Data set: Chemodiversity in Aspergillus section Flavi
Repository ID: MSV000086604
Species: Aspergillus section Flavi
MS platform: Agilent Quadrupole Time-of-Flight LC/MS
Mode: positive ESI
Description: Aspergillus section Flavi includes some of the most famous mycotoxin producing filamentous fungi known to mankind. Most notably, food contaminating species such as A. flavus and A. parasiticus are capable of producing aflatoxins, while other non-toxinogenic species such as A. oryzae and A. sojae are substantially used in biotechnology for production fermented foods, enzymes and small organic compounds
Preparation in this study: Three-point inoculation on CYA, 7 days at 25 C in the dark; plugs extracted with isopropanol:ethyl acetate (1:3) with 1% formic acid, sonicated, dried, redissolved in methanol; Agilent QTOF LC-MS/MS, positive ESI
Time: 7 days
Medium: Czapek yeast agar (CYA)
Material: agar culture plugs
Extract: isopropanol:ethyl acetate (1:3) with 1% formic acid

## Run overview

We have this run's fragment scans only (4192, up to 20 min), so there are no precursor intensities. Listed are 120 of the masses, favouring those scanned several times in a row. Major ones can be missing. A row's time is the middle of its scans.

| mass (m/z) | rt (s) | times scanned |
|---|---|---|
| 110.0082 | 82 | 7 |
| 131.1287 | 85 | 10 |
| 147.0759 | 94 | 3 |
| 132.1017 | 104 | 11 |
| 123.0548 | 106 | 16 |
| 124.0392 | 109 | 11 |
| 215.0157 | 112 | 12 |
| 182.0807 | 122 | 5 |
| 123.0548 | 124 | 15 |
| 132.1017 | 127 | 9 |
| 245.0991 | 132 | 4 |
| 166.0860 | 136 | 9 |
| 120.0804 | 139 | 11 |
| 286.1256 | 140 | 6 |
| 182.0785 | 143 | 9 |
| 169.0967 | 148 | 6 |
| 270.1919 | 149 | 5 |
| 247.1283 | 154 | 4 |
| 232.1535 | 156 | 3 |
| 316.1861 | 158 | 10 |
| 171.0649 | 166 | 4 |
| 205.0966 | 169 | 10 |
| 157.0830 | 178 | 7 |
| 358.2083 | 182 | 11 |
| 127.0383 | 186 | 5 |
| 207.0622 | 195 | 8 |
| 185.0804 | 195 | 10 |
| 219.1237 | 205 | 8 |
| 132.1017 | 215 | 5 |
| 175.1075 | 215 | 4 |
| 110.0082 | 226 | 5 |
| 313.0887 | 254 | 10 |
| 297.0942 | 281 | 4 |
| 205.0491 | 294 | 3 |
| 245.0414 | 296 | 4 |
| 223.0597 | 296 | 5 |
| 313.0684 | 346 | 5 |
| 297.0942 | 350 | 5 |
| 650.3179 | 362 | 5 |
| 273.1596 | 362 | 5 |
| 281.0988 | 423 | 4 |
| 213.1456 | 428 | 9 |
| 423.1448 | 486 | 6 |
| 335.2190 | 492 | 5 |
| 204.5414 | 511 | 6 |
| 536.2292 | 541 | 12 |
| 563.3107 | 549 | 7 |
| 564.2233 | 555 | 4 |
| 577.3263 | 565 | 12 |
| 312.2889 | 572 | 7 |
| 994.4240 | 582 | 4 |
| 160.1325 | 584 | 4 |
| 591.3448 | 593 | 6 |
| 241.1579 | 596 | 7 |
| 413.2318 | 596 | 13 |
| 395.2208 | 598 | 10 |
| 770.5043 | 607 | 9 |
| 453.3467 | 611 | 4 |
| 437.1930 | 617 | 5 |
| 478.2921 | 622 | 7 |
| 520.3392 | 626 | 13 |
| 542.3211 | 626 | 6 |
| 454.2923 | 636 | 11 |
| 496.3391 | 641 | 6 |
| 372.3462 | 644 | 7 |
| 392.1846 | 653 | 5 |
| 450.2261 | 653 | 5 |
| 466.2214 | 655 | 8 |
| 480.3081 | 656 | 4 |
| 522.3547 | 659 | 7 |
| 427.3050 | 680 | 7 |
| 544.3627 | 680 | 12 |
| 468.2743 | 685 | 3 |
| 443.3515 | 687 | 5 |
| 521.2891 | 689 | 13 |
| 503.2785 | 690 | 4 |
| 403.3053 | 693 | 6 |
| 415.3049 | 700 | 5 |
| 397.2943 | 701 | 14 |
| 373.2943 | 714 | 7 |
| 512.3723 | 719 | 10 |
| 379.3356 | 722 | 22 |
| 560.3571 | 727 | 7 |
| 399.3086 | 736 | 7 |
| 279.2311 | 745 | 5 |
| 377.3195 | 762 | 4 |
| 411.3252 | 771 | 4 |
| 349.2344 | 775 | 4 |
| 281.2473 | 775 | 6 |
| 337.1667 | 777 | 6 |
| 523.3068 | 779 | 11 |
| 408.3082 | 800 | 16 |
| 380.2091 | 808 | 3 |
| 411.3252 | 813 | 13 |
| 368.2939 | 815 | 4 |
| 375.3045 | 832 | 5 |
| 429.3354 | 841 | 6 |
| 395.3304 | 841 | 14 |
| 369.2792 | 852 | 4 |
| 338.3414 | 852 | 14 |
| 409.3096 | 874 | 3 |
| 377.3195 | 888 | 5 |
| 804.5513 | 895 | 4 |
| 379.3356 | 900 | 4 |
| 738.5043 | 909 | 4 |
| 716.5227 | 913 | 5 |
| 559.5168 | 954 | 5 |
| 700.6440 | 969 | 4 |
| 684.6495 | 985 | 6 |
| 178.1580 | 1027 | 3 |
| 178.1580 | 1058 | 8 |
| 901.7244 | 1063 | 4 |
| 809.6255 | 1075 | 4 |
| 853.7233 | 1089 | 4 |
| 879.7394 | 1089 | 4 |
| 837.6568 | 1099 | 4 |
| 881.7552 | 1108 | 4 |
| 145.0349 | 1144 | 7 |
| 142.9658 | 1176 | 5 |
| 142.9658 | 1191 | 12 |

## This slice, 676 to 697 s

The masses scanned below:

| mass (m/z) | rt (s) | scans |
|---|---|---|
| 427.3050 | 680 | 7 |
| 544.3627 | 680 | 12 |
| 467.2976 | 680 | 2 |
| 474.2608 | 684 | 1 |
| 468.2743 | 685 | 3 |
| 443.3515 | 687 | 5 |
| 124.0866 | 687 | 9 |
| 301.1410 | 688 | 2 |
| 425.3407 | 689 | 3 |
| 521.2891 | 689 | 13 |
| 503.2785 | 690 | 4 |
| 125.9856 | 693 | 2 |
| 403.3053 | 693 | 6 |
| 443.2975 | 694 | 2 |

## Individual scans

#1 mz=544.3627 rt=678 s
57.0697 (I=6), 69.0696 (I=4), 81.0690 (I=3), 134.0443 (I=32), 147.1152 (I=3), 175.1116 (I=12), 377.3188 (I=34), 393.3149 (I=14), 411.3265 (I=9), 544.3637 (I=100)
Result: Tentative composition C32H50NO6+. Estimated probability 0.59.
Assigned peaks: 544.3637 precursor; 411.3265 C28H43O2+; 393.3149 C28H41O+; 377.3188 C28H41+; 175.1116 C12H15O+; 134.0443 C4H8NO4+; 81.0690 C6H9+; 69.0696 C5H9+; 57.0697 C4H9+

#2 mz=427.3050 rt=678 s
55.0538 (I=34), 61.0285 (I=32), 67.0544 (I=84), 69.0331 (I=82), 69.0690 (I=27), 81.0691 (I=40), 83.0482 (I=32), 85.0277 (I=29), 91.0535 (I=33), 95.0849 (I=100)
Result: The ion is C24H43O6+. Estimated probability 0.93.
Candidates for C24H42O6 [M+H]+, with the chance of each: 0.13 CCCCCC=CCC=CCCCCCCCC(=O)OCC(O)C1OCC(O)C1O; 0.04 CCCCCC=CCC=CCCCCCCCC(=O)OC(CO)C1OCC(O)C1O; 0.83 none of these
Assigned peaks: 95.0849 C7H11+; 91.0535 C7H7+; 85.0277 C4H5O2+; 83.0482 C5H7O+; 81.0691 C6H9+; 69.0690 C5H9+; 69.0331 C4H5O+; 67.0544 C5H7+; 61.0285 C2H5O2+; 55.0538 C4H7+

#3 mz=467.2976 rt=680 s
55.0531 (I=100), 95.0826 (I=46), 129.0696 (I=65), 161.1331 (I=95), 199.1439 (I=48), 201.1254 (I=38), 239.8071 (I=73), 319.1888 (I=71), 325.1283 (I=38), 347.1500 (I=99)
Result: The ion is C24H44NaO7+. This ion alone may not settle the call.

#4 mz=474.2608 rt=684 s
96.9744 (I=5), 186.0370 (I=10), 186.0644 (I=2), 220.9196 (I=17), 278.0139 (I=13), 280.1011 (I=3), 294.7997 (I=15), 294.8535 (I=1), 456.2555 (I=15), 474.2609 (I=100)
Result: The ion is C28H37NNaO4+. This ion alone may not settle the call.

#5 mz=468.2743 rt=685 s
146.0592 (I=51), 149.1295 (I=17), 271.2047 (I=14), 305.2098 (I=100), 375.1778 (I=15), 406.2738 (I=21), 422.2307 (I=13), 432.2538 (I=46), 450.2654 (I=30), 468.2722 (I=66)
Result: Tentative composition C28H38NO5+. Estimated probability 0.80.
Candidates for C28H37NO5 [M+H]+, with the chance of each: 0.14 Drechmerin B, CC(C)(O)C1CC(O)C2(C(=O)O)C(CCC3(C)C2CCC2Cc4c([nH]c5ccccc45)C23C)O1; 0.86 none of these
Assigned peaks: 468.2722 precursor; 432.2538 C28H34NO3+ loss of 2 H2O; 422.2307 C26H32NO4+ loss of C2H6O; 406.2738 C27H36NO2+ loss of CH2O3; 305.2098 C19H29O3+; 271.2047 C19H27O+; 146.0592 C9H8NO+

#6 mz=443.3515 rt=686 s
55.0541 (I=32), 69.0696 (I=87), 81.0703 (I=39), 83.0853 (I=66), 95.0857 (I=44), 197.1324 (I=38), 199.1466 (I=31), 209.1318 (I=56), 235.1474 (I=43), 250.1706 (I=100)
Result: C29H47O3+; most likely C29H46O3 as [M+H]+. No structure assigned. Estimated probability 0.77. Likely class: Steroids and steroid derivatives.
Candidates for C29H46O3 [M+H]+, with the chance of each: 0.24 COC1C=C2C(=CCC3(C)C2CCC3C(C)C=CC(C)C(C)C)C2(C)CCC(O)CC12O; 0.03 COC12C=CC3=C4C(O)CC(C(C)C=CC(C)C(C)C)C4(C)CCC3C1(C)CCC(O)C2 (in silico); 0.73 none of these
Assigned peaks: 235.1474 C18H19+; 209.1318 C16H17+; 197.1324 C15H17+; 95.0857 C7H11+; 83.0853 C6H11+; 81.0703 C6H9+; 69.0696 C5H9+; 55.0541 C4H7+

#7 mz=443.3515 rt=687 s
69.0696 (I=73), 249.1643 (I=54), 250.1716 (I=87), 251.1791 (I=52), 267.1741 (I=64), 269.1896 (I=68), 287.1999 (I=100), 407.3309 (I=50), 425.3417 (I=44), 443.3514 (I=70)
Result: The ion is C29H47O3+. Estimated probability 0.99. Likely class: Steroids and steroid derivatives.
Assigned peaks: 443.3514 precursor; 425.3417 C29H45O2+ loss of H2O; 407.3309 C29H43O+ loss of 2 H2O; 287.1999 C19H27O2+; 269.1896 C19H25O+; 69.0696 C5H9+

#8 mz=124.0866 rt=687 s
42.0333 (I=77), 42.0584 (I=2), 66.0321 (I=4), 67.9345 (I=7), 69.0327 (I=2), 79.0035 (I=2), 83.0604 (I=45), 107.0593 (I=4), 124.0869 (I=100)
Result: The ion is C6H10N3+. Estimated probability 1.00.
Assigned peaks: 124.0869 precursor; 107.0593 C6H7N2+ loss of NH3; 83.0604 C4H7N2+ loss of C2H3N; 42.0333 C2H4N+ loss of C4H6N2

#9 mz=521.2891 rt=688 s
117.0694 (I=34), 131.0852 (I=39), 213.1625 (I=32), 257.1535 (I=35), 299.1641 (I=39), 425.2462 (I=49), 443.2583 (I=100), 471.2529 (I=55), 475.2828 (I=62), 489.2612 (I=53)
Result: Tentative composition C32H41O6+. Estimated probability 0.78.
Assigned peaks: 489.2612 C31H37O5+ loss of CH4O; 475.2828 C31H39O4+ loss of CH2O2; 471.2529 C31H35O4+; 443.2583 C30H35O3+ loss of C2H6O3; 425.2462 C30H33O2+; 299.1641 C19H23O3+; 257.1535 C17H21O2+; 213.1625 C16H21+; 131.0852 C10H11+; 117.0694 C9H9+

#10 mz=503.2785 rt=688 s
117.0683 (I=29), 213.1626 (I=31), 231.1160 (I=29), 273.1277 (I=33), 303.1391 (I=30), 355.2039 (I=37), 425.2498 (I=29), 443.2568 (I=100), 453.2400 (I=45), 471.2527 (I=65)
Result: Tentative composition C32H39O5+. This ion alone may not settle the call. Estimated probability 0.89.
Assigned peaks: 471.2527 C31H35O4+ loss of CH4O; 453.2400 C31H33O3+; 443.2568 C30H35O3+ loss of C2H4O2; 355.2039 C26H27O+; 273.1277 C20H17O+; 231.1160 C18H15+; 213.1626 C16H21+

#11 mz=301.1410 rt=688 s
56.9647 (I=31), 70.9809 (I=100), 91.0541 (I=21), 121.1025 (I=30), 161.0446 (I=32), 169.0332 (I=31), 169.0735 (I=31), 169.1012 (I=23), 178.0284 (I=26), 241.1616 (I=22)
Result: Tentative composition C16H22NaO4+. This scan alone may not settle the call. Some main peaks are unassigned, so the spectrum may be mixed.

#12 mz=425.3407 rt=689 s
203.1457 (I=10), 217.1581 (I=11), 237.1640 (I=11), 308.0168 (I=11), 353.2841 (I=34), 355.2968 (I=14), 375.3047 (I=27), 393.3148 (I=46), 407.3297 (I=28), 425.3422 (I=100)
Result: Comes out with scan 6, and the two masses fit one molecule, C29H46O3, as [M+H]+ there and [M+H-H2O]+ here. The ion is then C29H45O2+.
Candidates, with the chance of each: 0.30 COC1CC2(C)C(CCC2C(C)C=CC(C)C(C)C)c2cc3c(c(C)c21)CC(O)CC3 as [M+H]+; 0.22 COC1C=C2C(=CCC3(C)C2CCC3C(C)C=CC(C)C(C)C)C2(C)CCC(O)CC12O as [M+H-H2O]+; 0.07 COC1CC2=C3C=CC4CC(O)CCC4(C)C3CCC2(C)C1=C(C)C=CC(C)C(C)C as [M+H]+; 0.41 none of these
Assigned peaks: 425.3422 precursor; 407.3297 C29H43O+ loss of H2O; 393.3148 C28H41O+ loss of CH4O; 375.3047 C28H39+; 353.2841 C25H37O+ loss of C4H8O; 237.1640 C18H21+; 217.1581 C15H21O+

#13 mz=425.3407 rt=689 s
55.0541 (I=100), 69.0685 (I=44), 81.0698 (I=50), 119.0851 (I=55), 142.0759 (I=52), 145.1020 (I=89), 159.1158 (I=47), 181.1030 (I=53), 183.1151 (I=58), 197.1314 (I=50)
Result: Elutes with scan 6, and the two masses fit one molecule, C29H46O3, as [M+H]+ there and [M+H-H2O]+ here. So this ion is probably C29H45O2+.

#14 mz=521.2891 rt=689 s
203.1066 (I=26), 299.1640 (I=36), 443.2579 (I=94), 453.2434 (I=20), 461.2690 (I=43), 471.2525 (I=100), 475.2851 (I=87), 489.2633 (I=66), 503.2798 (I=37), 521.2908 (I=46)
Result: The ion is C32H41O6+. Estimated probability 0.92.
Assigned peaks: 521.2908 precursor; 503.2798 C32H39O5+ loss of H2O; 489.2633 C31H37O5+ loss of CH4O; 475.2851 C31H39O4+ loss of CH2O2; 471.2525 C31H35O4+; 461.2690 C30H37O4+ loss of C2H4O2; 443.2579 C30H35O3+ loss of C2H6O3; 299.1640 C19H23O3+; 203.1066 C13H15O2+

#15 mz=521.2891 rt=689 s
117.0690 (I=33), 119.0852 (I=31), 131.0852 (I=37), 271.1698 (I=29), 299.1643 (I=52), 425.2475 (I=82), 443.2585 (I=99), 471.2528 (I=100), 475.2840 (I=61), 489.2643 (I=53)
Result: Tentative composition C32H41O6+. Estimated probability 0.78.
Assigned peaks: 489.2643 C31H37O5+ loss of CH4O; 475.2840 C31H39O4+ loss of CH2O2; 471.2528 C31H35O4+; 443.2585 C30H35O3+ loss of C2H6O3; 425.2475 C30H33O2+; 299.1643 C19H23O3+; 271.1698 C18H23O2+; 131.0852 C10H11+; 119.0852 C9H11+; 117.0690 C9H9+

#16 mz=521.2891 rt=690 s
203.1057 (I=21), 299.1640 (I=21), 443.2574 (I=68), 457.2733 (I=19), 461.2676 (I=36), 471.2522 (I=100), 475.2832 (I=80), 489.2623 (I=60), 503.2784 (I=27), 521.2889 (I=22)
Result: The ion is C32H41O6+. Estimated probability 0.92.
Assigned peaks: 521.2889 precursor; 503.2784 C32H39O5+ loss of H2O; 489.2623 C31H37O5+ loss of CH4O; 475.2832 C31H39O4+ loss of CH2O2; 471.2522 C31H35O4+; 461.2676 C30H37O4+ loss of C2H4O2; 457.2733 C31H37O3+ loss of CH2O2 + H2O; 443.2574 C30H35O3+ loss of C2H6O3; 299.1640 C19H23O3+; 203.1057 C13H15O2+

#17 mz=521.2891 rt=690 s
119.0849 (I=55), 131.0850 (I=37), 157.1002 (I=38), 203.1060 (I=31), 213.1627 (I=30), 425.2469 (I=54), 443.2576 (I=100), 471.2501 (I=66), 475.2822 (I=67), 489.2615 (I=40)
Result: Tentative composition C32H41O6+. Estimated probability 0.78.
Assigned peaks: 489.2615 C31H37O5+ loss of CH4O; 475.2822 C31H39O4+ loss of CH2O2; 471.2501 C31H35O4+; 443.2576 C30H35O3+ loss of C2H6O3; 425.2469 C30H33O2+; 213.1627 C16H21+; 203.1060 C13H15O2+; 157.1002 C12H13+; 131.0850 C10H11+; 119.0849 C9H11+

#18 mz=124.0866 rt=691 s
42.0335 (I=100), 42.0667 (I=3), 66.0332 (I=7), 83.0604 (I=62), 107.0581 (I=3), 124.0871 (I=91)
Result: The ion is C6H10N3+. Estimated probability 0.98.
Assigned peaks: 124.0871 precursor; 83.0604 C4H7N2+ loss of C2H3N; 66.0332 C4H4N+ loss of C2H6N2; 42.0335 C2H4N+ loss of C4H6N2

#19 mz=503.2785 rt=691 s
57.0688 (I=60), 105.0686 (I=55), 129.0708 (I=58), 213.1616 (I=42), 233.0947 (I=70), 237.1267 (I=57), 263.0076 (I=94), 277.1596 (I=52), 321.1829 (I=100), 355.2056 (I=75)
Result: Tentative composition C32H39O5+. This ion alone may not settle the call.

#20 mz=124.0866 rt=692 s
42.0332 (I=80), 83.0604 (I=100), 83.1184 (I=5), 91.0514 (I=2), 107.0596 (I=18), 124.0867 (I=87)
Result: The ion is C6H10N3+. Estimated probability 1.00.
Assigned peaks: 124.0867 precursor; 107.0596 C6H7N2+ loss of NH3; 83.0604 C4H7N2+ loss of C2H3N; 42.0332 C2H4N+ loss of C4H6N2

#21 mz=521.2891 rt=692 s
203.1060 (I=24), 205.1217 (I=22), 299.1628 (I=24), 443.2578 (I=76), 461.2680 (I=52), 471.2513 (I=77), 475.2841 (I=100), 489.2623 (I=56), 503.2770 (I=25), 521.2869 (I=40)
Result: The ion is C32H41O6+. Estimated probability 0.92.
Assigned peaks: 521.2869 precursor; 503.2770 C32H39O5+ loss of H2O; 489.2623 C31H37O5+ loss of CH4O; 475.2841 C31H39O4+ loss of CH2O2; 471.2513 C31H35O4+; 461.2680 C30H37O4+ loss of C2H4O2; 443.2578 C30H35O3+ loss of C2H6O3; 299.1628 C19H23O3+; 205.1217 C13H17O2+; 203.1060 C13H15O2+

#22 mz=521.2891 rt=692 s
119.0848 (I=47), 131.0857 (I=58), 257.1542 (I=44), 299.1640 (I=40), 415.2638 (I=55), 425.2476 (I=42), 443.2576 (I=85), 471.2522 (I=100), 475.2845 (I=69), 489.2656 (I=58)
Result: Tentative composition C32H41O6+. Estimated probability 0.78.
Assigned peaks: 475.2845 C31H39O4+ loss of CH2O2; 471.2522 C31H35O4+; 443.2576 C30H35O3+ loss of C2H6O3; 425.2476 C30H33O2+; 415.2638 C29H35O2+; 299.1640 C19H23O3+; 131.0857 C10H11+; 119.0848 C9H11+

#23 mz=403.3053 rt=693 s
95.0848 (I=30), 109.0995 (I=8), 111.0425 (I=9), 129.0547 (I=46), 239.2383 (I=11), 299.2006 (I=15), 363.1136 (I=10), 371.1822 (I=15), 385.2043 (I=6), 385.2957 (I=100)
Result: C22H43O6+; most likely C22H42O6 as [M+H]+. No structure assigned.

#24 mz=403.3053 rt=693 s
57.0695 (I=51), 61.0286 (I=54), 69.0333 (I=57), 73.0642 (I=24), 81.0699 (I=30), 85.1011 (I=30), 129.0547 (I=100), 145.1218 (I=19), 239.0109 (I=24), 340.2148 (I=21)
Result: The ion is C22H43O6+. Estimated probability 0.96.
Candidates, with the chance of each: 0.10 Span 40, CCCCCCCCCCCCCCCC(=O)OCC(O)C1OCC(O)C1O as [M+H]+; 0.10 2,3,4,5,6-pentahydroxyhexyl hexadecanoate, CCCCCCCCCCCCCCCC(=O)OCC(O)C(O)C(O)C(O)CO as [M+H-H2O]+; 0.06 [5-(1,2-dihydroxyethyl)-4-hydroxyoxolan-3-yl] hexadecanoate, CCCCCCCCCCCCCCCC(=O)OC1COC(C(O)CO)C1O as [M+H]+; 0.04 CC(C)CCCCCCCCCCCCC(=O)OC(CO)C1OCC(O)C1O as [M+H]+; 0.04 CCCCCCCCCCCCCCCC(=O)OC(CO)C1OCC(O)C1O as [M+H]+; 0.66 none of these
Assigned peaks: 145.1218 C8H17O2+; 129.0547 C6H9O3+; 85.1011 C6H13+; 81.0699 C6H9+; 73.0642 C4H9O+; 69.0333 C4H5O+; 61.0286 C2H5O2+; 57.0695 C4H9+

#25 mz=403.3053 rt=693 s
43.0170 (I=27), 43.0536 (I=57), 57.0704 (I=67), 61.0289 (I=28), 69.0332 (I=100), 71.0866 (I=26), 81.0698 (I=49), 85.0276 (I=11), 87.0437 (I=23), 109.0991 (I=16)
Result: C22H43O6+; most likely C22H42O6 as [M+H]+. No structure assigned. Estimated probability 0.94.
Candidates for C22H42O6 [M+H]+, with the chance of each: 0.20 Span 40, CCCCCCCCCCCCCCCC(=O)OCC(O)C1OCC(O)C1O; 0.03 CCCCCCCCCCCCCCCC(=O)OC1COC(CO)C(O)C1O; 0.77 none of these
Assigned peaks: 87.0437 C4H7O2+; 85.0276 C4H5O2+; 81.0698 C6H9+; 69.0332 C4H5O+; 61.0289 C2H5O2+; 57.0704 C4H9+; 43.0536 C3H7+; 43.0170 C2H3O+

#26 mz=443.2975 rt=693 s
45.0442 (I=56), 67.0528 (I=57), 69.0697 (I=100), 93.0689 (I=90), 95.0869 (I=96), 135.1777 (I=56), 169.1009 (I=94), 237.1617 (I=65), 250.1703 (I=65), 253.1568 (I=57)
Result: By mass alone: 169.1009 C13H13+, 69.0697 C5H9+.

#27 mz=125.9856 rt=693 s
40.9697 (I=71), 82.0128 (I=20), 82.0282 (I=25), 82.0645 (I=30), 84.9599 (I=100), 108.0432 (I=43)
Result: Reads as inorganic or metal-containing ion. This scan alone may not settle the call. Estimated probability 0.78.

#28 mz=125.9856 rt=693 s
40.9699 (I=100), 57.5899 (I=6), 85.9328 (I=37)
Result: Reads as inorganic or metal-containing ion. This scan alone may not settle the call. Estimated probability 0.78.

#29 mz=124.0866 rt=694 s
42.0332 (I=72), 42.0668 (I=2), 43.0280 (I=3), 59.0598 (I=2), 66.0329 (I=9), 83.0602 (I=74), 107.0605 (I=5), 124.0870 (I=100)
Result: The ion is C6H10N3+. Estimated probability 0.98.
Assigned peaks: 124.0870 precursor; 107.0605 C6H7N2+ loss of NH3; 83.0602 C4H7N2+ loss of C2H3N; 66.0329 C4H4N+ loss of C2H6N2; 42.0332 C2H4N+ loss of C4H6N2

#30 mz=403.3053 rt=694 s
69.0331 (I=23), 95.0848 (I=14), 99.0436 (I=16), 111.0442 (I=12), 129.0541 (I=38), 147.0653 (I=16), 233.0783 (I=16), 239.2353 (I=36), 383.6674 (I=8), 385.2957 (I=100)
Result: [M+H]+ of C22H42O6; a weak lead is Span 40, CCCCCCCCCCCCCCCC(=O)OCC(O)C1OCC(O)C1O or something close to it. Estimated probability 0.55.
Candidates, with the chance of each: 0.26 Span 40, CCCCCCCCCCCCCCCC(=O)OCC(O)C1OCC(O)C1O as [M+H]+; 0.07 CCCCCCCCCCCCCCCC(=O)OC(CO)C1OCC(O)C1O as [M+H]+; 0.04 2,3,4,5,6-pentahydroxyhexyl hexadecanoate, CCCCCCCCCCCCCCCC(=O)OCC(O)C(O)C(O)C(O)CO as [M+H-H2O]+; 0.03 [5-(1,2-dihydroxyethyl)-4-hydroxyoxolan-3-yl] hexadecanoate, CCCCCCCCCCCCCCCC(=O)OC1COC(C(O)CO)C1O as [M+H]+; 0.60 none of these
Assigned peaks: 385.2957 C22H41O5+ loss of H2O; 239.2353 C16H31O+; 147.0653 C6H11O4+; 129.0541 C6H9O3+; 111.0442 C6H7O2+; 99.0436 C5H7O2+; 95.0848 C7H11+; 69.0331 C4H5O+

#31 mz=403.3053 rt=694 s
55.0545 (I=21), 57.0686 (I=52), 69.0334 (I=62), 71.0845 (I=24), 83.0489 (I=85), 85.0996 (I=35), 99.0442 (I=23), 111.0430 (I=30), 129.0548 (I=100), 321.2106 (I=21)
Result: C22H43O6+; most likely C22H42O6 as [M+H]+. No structure assigned. Estimated probability 0.71. Likely class: Fatty Acyls.
Candidates for C22H42O6 [M+H]+, with the chance of each: 0.26 Span 40, CCCCCCCCCCCCCCCC(=O)OCC(O)C1OCC(O)C1O; 0.07 bis[2-(2-ethylbutoxy)ethyl] hexanedioate, CCC(CC)COCCOC(=O)CCCCC(=O)OCCOCC(CC)CC; 0.03 CC(C)CCCCCCCCCCCCC(=O)OC(CO)C1OCC(O)C1O; 0.64 none of these
Assigned peaks: 129.0548 C6H9O3+; 111.0430 C6H7O2+; 99.0442 C5H7O2+; 83.0489 C5H7O+; 71.0845 C5H11+; 69.0334 C4H5O+; 55.0545 C4H7+

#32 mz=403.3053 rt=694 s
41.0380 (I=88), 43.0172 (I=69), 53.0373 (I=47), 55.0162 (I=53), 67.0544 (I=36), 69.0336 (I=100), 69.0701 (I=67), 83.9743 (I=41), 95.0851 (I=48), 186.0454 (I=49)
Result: By mass alone: 95.0851 C7H11+, 69.0701 C5H9+, 69.0336 C4H5O+, 67.0544 C5H7+, 43.0172 C2H3O+, 41.0380 C3H5+. Tentative formulas, best first: C23H39N4O2+, score 0.16.

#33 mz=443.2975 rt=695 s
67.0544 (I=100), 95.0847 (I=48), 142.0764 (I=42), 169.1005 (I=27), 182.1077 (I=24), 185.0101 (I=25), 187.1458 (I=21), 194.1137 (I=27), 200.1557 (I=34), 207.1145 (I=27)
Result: By mass alone: 169.1005 C13H13+, 95.0847 C7H11+, 67.0544 C5H7+.

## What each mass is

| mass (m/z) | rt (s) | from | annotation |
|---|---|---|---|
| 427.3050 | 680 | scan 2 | C24H43O6+ |
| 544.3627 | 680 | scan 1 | tentatively C32H50NO6+ |
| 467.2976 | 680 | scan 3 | probably C24H44NaO7+ |
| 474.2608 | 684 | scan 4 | probably C28H37NNaO4+ |
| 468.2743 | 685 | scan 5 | tentatively C28H38NO5+ |
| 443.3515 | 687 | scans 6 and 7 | probably C29H46O3 [M+H]+ |
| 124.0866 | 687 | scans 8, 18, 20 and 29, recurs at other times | C6H10N3+ (perhaps background, or a peak's tail) |
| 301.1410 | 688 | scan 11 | tentatively C16H22NaO4+ (the spectrum may be mixed) |
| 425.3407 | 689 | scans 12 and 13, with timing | probably [M+H-H2O]+ of the molecule that gives 443.3515 (C29H46O3) |
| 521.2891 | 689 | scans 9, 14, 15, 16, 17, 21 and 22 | tentatively C32H41O6+ |
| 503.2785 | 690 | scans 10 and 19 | tentatively C32H39O5+ |
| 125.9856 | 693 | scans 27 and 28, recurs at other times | probably an inorganic or metal-containing ion (perhaps background, or a peak's tail) |
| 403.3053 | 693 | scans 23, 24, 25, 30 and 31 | tentatively Span 40 or an isomer, C22H42O6 [M+H]+, usually a lab contaminant |
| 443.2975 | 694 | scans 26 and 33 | unknown |

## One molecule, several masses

- At 687 s, 2 masses probably come from one molecule, C29H46O3: 443.3515 [M+H]+ and 425.3407 [M+H-H2O]+.